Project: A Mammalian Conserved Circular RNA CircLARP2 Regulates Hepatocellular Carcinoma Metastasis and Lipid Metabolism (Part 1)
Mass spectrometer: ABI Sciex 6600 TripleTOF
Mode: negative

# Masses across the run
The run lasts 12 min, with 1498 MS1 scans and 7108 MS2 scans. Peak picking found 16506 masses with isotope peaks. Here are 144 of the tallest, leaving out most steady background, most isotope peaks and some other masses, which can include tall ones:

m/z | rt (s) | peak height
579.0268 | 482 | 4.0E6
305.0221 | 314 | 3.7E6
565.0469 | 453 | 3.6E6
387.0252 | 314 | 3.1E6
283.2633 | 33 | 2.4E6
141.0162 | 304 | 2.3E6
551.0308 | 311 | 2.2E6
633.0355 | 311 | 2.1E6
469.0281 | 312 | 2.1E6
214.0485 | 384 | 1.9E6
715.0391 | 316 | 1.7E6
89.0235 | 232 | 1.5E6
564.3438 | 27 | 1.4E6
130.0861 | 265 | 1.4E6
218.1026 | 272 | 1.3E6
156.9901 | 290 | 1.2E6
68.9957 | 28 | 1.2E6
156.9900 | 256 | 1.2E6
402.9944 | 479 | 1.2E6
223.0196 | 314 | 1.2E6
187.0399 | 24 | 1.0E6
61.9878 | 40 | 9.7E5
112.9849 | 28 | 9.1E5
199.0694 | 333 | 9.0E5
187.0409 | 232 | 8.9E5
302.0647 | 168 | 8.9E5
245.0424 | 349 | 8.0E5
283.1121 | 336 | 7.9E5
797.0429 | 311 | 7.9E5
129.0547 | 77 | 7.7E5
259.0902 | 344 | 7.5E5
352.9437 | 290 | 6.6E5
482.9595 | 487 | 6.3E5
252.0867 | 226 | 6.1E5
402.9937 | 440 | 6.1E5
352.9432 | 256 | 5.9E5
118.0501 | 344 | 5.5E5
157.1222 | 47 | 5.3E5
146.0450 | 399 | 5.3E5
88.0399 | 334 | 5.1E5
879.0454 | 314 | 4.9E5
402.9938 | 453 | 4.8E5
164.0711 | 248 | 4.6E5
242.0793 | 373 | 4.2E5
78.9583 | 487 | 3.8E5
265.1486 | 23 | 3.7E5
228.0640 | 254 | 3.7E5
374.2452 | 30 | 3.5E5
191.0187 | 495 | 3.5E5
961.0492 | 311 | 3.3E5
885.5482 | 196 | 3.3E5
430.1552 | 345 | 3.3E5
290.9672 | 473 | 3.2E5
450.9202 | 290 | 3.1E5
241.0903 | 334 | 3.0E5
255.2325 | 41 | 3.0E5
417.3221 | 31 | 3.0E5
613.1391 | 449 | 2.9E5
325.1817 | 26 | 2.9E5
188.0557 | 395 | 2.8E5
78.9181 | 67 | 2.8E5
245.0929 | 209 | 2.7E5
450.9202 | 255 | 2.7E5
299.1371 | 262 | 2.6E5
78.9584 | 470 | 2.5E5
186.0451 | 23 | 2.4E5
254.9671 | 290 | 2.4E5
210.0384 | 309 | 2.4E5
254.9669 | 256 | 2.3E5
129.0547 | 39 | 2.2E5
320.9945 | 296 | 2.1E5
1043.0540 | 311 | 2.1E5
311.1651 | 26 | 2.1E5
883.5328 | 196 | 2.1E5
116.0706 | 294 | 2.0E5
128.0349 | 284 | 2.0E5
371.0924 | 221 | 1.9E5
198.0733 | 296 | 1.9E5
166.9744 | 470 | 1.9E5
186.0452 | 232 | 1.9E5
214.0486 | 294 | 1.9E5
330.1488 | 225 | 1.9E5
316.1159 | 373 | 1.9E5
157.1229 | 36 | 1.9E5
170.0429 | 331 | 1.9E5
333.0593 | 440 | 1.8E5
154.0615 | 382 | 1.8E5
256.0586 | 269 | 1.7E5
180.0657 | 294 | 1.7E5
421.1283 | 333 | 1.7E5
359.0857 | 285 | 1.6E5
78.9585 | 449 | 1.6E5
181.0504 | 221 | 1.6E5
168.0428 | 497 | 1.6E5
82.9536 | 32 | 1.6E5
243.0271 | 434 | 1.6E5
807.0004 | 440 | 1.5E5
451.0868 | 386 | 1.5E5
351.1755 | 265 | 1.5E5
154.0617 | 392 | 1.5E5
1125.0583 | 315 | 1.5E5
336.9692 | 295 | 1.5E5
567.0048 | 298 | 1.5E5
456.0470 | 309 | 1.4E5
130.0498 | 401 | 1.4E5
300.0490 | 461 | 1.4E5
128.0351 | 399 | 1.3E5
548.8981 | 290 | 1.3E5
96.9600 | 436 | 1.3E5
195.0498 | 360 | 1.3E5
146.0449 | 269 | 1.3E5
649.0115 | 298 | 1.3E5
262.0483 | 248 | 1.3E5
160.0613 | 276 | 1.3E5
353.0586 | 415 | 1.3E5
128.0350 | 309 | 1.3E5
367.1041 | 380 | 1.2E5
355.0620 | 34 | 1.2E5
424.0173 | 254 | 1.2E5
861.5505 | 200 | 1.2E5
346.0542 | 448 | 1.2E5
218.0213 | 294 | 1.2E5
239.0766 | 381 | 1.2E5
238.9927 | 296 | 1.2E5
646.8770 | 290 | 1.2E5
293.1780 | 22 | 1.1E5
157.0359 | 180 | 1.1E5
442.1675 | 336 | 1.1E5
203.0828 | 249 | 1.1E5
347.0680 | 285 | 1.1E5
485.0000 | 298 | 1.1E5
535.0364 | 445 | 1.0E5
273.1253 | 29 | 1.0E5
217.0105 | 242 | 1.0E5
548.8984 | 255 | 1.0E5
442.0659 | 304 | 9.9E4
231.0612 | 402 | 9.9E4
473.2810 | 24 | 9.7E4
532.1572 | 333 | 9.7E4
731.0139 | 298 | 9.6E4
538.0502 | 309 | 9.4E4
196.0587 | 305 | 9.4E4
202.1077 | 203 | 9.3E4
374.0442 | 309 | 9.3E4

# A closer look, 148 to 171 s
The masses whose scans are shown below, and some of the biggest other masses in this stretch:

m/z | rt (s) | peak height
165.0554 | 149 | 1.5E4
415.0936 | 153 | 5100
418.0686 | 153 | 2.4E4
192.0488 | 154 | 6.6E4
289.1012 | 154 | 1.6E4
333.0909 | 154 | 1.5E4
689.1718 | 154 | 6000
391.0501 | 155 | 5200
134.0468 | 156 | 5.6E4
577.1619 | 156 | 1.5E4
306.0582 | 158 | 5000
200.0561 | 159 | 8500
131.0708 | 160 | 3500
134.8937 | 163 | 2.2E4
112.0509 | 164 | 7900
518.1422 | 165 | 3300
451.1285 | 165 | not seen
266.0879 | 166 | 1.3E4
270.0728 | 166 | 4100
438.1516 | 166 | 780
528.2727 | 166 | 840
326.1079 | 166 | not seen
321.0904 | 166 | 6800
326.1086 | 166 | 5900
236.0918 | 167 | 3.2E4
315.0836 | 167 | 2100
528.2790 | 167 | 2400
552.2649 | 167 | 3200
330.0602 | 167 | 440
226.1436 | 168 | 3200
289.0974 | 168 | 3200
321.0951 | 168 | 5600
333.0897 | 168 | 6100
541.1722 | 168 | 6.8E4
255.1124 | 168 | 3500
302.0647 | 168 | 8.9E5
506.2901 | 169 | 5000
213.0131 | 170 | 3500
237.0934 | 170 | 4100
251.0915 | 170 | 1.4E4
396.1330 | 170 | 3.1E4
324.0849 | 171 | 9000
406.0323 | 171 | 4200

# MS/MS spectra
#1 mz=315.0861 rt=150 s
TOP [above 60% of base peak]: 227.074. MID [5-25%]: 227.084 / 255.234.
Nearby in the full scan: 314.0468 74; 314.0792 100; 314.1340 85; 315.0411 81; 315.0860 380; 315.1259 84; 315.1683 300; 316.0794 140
Ion formula probably C17H15O6-. This scan alone may not settle the call. Much of the strong signal is not assigned to this ion. The spectrum may be mixed.

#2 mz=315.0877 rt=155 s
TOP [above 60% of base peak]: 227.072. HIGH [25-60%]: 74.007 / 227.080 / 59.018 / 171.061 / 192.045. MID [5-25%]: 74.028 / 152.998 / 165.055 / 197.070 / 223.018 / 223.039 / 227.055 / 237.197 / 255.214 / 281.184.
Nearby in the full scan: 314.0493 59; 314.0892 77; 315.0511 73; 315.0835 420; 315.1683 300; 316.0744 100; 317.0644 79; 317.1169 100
Ion formula probably C17H15O6-. Much of the strong signal is not assigned to this ion.

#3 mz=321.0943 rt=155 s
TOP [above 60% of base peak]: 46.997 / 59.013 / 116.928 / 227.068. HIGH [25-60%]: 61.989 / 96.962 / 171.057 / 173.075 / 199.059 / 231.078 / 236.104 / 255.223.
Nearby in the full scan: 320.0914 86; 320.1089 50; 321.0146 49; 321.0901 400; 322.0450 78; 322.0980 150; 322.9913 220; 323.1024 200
Composition C12H21N2O4S2-; not identified further. This scan alone may not settle the call.
Annotated peaks: 46.997 CH3S-; 59.013 C2H3O2-; 171.057 C10H7N2O-; 173.075 C7H13N2OS-; 199.059 C5H15N2O2S2-; 227.068 C10H15N2S2- (loss of C2H6O4)

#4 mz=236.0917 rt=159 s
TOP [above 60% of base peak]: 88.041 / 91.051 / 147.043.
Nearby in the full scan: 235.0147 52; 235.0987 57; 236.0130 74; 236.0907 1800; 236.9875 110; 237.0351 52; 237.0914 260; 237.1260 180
Composition C12H14NO4-; not identified further. Much of the strong signal is not assigned to this ion.

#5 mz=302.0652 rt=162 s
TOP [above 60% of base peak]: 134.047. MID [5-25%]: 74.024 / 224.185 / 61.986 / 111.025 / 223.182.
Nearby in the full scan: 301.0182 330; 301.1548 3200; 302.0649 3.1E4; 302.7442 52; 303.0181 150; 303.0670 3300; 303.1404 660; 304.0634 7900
Likely Adenosine, Nc1ncnc2c1ncn2C1OC(CO)C(O)C1O (C10H13N5O4, [M+Cl]-).
Chance of each structure for C10H13N5O4 [M+Cl]-: Adenosine, Nc1ncnc2c1ncn2C1OC(CO)C(O)C1O (0.79); something else (0.21)
Annotated peaks: 74.024 C2H4NO2-

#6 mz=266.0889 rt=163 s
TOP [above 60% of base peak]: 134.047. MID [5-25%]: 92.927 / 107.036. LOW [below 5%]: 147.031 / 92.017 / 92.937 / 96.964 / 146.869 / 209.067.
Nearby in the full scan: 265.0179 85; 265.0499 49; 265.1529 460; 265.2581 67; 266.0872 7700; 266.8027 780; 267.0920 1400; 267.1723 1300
Elutes with scan 5, and together they fit one molecule, C10H13N5O4, as [M+Cl]- there and [M-H]- here. Tentatively Adenosine, Nc1ncnc2c1ncn2C1OC(CO)C(O)C1O (C10H13N5O4, [M-H]-).
Chance of each structure for C10H13N5O4 [M-H]-: Adenosine, Nc1ncnc2c1ncn2C1OC(CO)C(O)C1O (0.52); 4-(6-aminopurin-9-yl)-2-(hydroxymethyl)oxolane-3,4-diol, Nc1ncnc2c1ncn2C1(O)COC(CO)C1O (0.04); something else (0.44)
Annotated peaks: 134.047 C5H4N5-

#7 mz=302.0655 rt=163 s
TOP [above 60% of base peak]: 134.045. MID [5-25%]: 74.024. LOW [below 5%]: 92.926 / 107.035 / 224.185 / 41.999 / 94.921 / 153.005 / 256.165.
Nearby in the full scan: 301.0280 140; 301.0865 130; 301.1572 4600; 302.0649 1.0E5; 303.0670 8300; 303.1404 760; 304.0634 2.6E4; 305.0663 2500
Likely Adenosine, Nc1ncnc2c1ncn2C1OC(CO)C(O)C1O (C10H13N5O4, [M+Cl]-).
Chance of each structure for C10H13N5O4 [M+Cl]-: Adenosine, Nc1ncnc2c1ncn2C1OC(CO)C(O)C1O (0.81); something else (0.19)
Annotated peaks: 74.024 C2H4NO2-; 107.035 C3H7O4-; 134.045 C4H8NO4-

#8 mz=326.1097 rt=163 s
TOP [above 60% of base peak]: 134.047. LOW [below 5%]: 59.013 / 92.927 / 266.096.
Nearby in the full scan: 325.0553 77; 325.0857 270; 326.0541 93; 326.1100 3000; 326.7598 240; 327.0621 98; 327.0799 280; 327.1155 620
Appears at about the same time as scan 5, and the two masses fit one molecule, C10H13N5O4, as [M+Cl]- there and [M+CH3COO]- here. Likely Adenosine, Nc1ncnc2c1ncn2C1OC(CO)C(O)C1O (C10H13N5O4, [M+CH3COO]-).
Chance of each structure for C10H13N5O4 [M+CH3COO]-: Adenosine, Nc1ncnc2c1ncn2C1OC(CO)C(O)C1O (0.72); something else (0.28)

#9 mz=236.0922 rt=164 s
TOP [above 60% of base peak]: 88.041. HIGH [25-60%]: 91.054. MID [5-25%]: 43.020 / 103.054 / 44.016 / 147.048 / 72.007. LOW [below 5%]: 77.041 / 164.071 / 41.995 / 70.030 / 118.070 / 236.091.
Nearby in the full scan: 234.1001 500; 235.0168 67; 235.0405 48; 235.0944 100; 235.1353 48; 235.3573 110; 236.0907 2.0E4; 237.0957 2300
Putatively N-lactoyl-phenylalanine (C12H15NO4, [M-H]-): O=C(O)C(Cc1ccccc1)NC(=O)C(C)O.
Annotated peaks: 43.020 C2H3O-; 88.041 C3H6NO2-; 91.054 C7H7- (piece *Cc1ccccc1); 103.054 C8H7-; 164.071 C9H10NO2- (piece *NC(Cc1ccccc1)C(=O)O); 236.091 C12H14NO4- (precursor)

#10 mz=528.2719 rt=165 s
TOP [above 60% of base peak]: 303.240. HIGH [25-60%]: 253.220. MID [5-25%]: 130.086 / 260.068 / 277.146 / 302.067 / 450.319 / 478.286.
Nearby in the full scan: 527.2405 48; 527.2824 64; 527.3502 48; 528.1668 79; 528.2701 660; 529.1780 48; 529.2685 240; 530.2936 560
C26H43NO8P-; most likely C26H44NO8P as [M-H]-. No structure assigned. This scan alone may not settle the call.
Chance of each structure for C26H44NO8P [M-H]-: CCCCCC=CCC=CCC=CCC=CCCCC(=O)OC(COC=O)COP(=O)(O)OCCN (in silico) (0.09); CCCCCC=CCC=CCC=CCC=CCCCC(=O)OCC(COP(=O)(O)OCCN)OC=O (in silico) (0.04); something else (0.87)
Annotated peaks: 260.068 C10H15NO5P-

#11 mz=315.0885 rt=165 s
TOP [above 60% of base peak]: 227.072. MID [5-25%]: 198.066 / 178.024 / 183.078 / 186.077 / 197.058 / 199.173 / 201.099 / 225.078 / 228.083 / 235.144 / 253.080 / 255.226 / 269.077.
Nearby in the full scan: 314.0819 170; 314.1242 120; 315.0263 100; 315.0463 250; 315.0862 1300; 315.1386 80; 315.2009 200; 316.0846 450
Ion formula probably C17H15O6-. This scan alone may not settle the call.
Annotated peaks: 227.072 C14H11O3- (loss of C3H4O3)

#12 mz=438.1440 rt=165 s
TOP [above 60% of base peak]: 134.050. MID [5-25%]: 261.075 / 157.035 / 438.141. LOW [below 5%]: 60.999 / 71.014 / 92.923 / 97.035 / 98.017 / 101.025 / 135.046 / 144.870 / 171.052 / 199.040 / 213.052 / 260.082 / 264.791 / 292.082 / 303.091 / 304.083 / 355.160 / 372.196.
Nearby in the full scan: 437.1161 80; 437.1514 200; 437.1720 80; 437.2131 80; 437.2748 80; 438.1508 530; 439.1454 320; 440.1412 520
Candidate ion formulas, none certain: C17H30NO8P2-, score 0.11.

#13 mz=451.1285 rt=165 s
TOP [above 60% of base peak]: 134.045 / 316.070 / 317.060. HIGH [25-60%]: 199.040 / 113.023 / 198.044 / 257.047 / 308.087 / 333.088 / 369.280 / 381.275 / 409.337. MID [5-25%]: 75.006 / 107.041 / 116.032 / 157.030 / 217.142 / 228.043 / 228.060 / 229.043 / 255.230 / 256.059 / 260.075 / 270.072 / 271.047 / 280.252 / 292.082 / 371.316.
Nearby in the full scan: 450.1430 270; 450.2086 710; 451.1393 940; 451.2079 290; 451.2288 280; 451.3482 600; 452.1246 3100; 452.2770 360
Candidate ion formulas, none certain: C19H23N4O7S-, score 0.10.

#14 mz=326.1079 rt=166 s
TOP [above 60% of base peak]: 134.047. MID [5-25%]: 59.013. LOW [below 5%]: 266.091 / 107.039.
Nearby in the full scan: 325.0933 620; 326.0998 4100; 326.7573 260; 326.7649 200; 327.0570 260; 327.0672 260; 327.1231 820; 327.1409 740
Likely Adenosine, Nc1ncnc2c1ncn2C1OC(CO)C(O)C1O (C10H13N5O4, [M+CH3COO]-). Class: Purine nucleosides.
Chance of each structure for C10H13N5O4 [M+CH3COO]-: Adenosine, Nc1ncnc2c1ncn2C1OC(CO)C(O)C1O (0.72); something else (0.28)

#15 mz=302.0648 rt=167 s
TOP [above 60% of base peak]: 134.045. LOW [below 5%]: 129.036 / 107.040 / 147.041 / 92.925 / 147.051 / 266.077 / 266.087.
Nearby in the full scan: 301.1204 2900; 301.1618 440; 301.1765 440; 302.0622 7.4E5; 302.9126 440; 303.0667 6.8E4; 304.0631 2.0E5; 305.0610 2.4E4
[M+Cl]- of C10H13N5O4; a weak lead is Adenosine, Nc1ncnc2c1ncn2C1OC(CO)C(O)C1O or something close to it. Another ion of the same compound would help confirm this.
Annotated peaks: 134.045 C4H8NO4-

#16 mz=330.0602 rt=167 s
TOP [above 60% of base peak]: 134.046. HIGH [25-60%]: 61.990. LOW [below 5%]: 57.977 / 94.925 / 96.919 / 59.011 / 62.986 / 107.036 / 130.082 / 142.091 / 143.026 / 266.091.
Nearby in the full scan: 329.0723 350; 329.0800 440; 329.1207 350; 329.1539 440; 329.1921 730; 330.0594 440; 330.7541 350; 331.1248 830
No annotation. The spectrum may be mixed.

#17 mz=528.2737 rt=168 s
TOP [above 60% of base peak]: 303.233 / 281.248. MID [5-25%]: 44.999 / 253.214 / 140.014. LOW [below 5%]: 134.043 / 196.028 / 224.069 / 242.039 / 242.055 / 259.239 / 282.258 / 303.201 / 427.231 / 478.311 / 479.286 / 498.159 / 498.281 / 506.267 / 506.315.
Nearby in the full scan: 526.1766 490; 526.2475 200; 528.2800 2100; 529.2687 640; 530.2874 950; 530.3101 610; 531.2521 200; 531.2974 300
C26H43NO8P-; most likely C26H44NO8P as [M-H]-. No structure assigned. This scan alone may not settle the call.
Chance of each structure for C26H44NO8P [M-H]-: CCCCCC=CCC=CCC=CCC=CCCCC(=O)OC(COC=O)COP(=O)(O)OCCN (in silico) (0.09); CCCCCC=CCC=CCC=CCC=CCCCC(=O)OCC(COP(=O)(O)OCCN)OC=O (in silico) (0.04); something else (0.87)
Annotated peaks: 44.999 CHO2-; 224.069 C7H15NO5P-; 281.248 C18H33O2-; 303.233 C20H31O2-

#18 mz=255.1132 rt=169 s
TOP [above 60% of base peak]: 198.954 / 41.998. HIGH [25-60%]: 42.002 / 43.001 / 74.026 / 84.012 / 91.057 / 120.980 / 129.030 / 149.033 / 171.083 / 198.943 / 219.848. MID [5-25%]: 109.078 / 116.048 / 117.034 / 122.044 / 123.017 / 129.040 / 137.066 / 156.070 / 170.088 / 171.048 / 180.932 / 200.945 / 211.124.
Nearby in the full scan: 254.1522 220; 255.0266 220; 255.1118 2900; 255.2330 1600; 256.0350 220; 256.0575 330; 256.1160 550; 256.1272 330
Mass differences fit CO2 to 211.124. Small ions: 109.078 C6H9N2-, 74.026 C2H4NO2-.

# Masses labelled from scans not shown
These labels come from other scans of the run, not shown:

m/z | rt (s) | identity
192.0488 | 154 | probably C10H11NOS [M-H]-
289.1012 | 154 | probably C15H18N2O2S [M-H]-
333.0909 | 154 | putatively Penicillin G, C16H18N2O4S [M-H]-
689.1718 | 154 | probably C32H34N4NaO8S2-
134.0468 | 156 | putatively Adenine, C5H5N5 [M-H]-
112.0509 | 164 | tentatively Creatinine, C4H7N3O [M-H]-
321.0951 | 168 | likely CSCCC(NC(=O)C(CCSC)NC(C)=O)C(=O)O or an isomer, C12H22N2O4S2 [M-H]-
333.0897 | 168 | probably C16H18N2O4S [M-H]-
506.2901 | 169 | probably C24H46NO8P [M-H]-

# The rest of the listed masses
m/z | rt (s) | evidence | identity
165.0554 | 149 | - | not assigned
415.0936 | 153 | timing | probably [M-H+CH3COONa]- of the molecule that gives 333.0909 (putatively Penicillin G)
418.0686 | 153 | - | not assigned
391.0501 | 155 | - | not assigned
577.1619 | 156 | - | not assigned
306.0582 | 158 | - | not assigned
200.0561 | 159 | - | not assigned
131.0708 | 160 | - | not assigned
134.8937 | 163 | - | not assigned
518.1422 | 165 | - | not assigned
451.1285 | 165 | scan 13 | not assigned
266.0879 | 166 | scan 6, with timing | probably [M-H]- of the molecule that gives 302.0647 (likely Adenosine)
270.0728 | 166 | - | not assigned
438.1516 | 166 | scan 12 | not assigned
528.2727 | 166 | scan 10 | probably C26H44NO8P [M-H]-
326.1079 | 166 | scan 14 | likely Adenosine, C10H13N5O4 [M+CH3COO]- (not in the survey scan, so doubtful)
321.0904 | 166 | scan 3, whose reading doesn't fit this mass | not assigned
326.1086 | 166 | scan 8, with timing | probably [M+CH3COO]- of the molecule that gives 302.0647 (likely Adenosine)
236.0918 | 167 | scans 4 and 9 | putatively N-lactoyl-phenylalanine, C12H15NO4 [M-H]-
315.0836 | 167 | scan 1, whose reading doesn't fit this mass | not assigned
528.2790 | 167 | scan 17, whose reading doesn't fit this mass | not assigned
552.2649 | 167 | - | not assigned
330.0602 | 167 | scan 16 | not assigned
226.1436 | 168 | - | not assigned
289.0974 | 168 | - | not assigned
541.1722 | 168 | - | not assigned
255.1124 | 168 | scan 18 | not assigned
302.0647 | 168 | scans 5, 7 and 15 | likely Adenosine, C10H13N5O4 [M+Cl]-
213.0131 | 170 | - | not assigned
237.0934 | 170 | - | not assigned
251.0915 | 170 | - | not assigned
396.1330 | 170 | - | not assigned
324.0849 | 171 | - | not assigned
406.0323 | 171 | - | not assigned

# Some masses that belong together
- At 154 s, 2 masses probably come from one molecule, putatively Penicillin G (C16H18N2O4S): 333.0909 [M-H]- and 415.0936 [M-H+CH3COONa]-.
- At 168 s, 3 masses probably come from one molecule, likely Adenosine (C10H13N5O4): 302.0647 [M+Cl]-, 266.0879 [M-H]- and 326.1086 [M+CH3COO]-.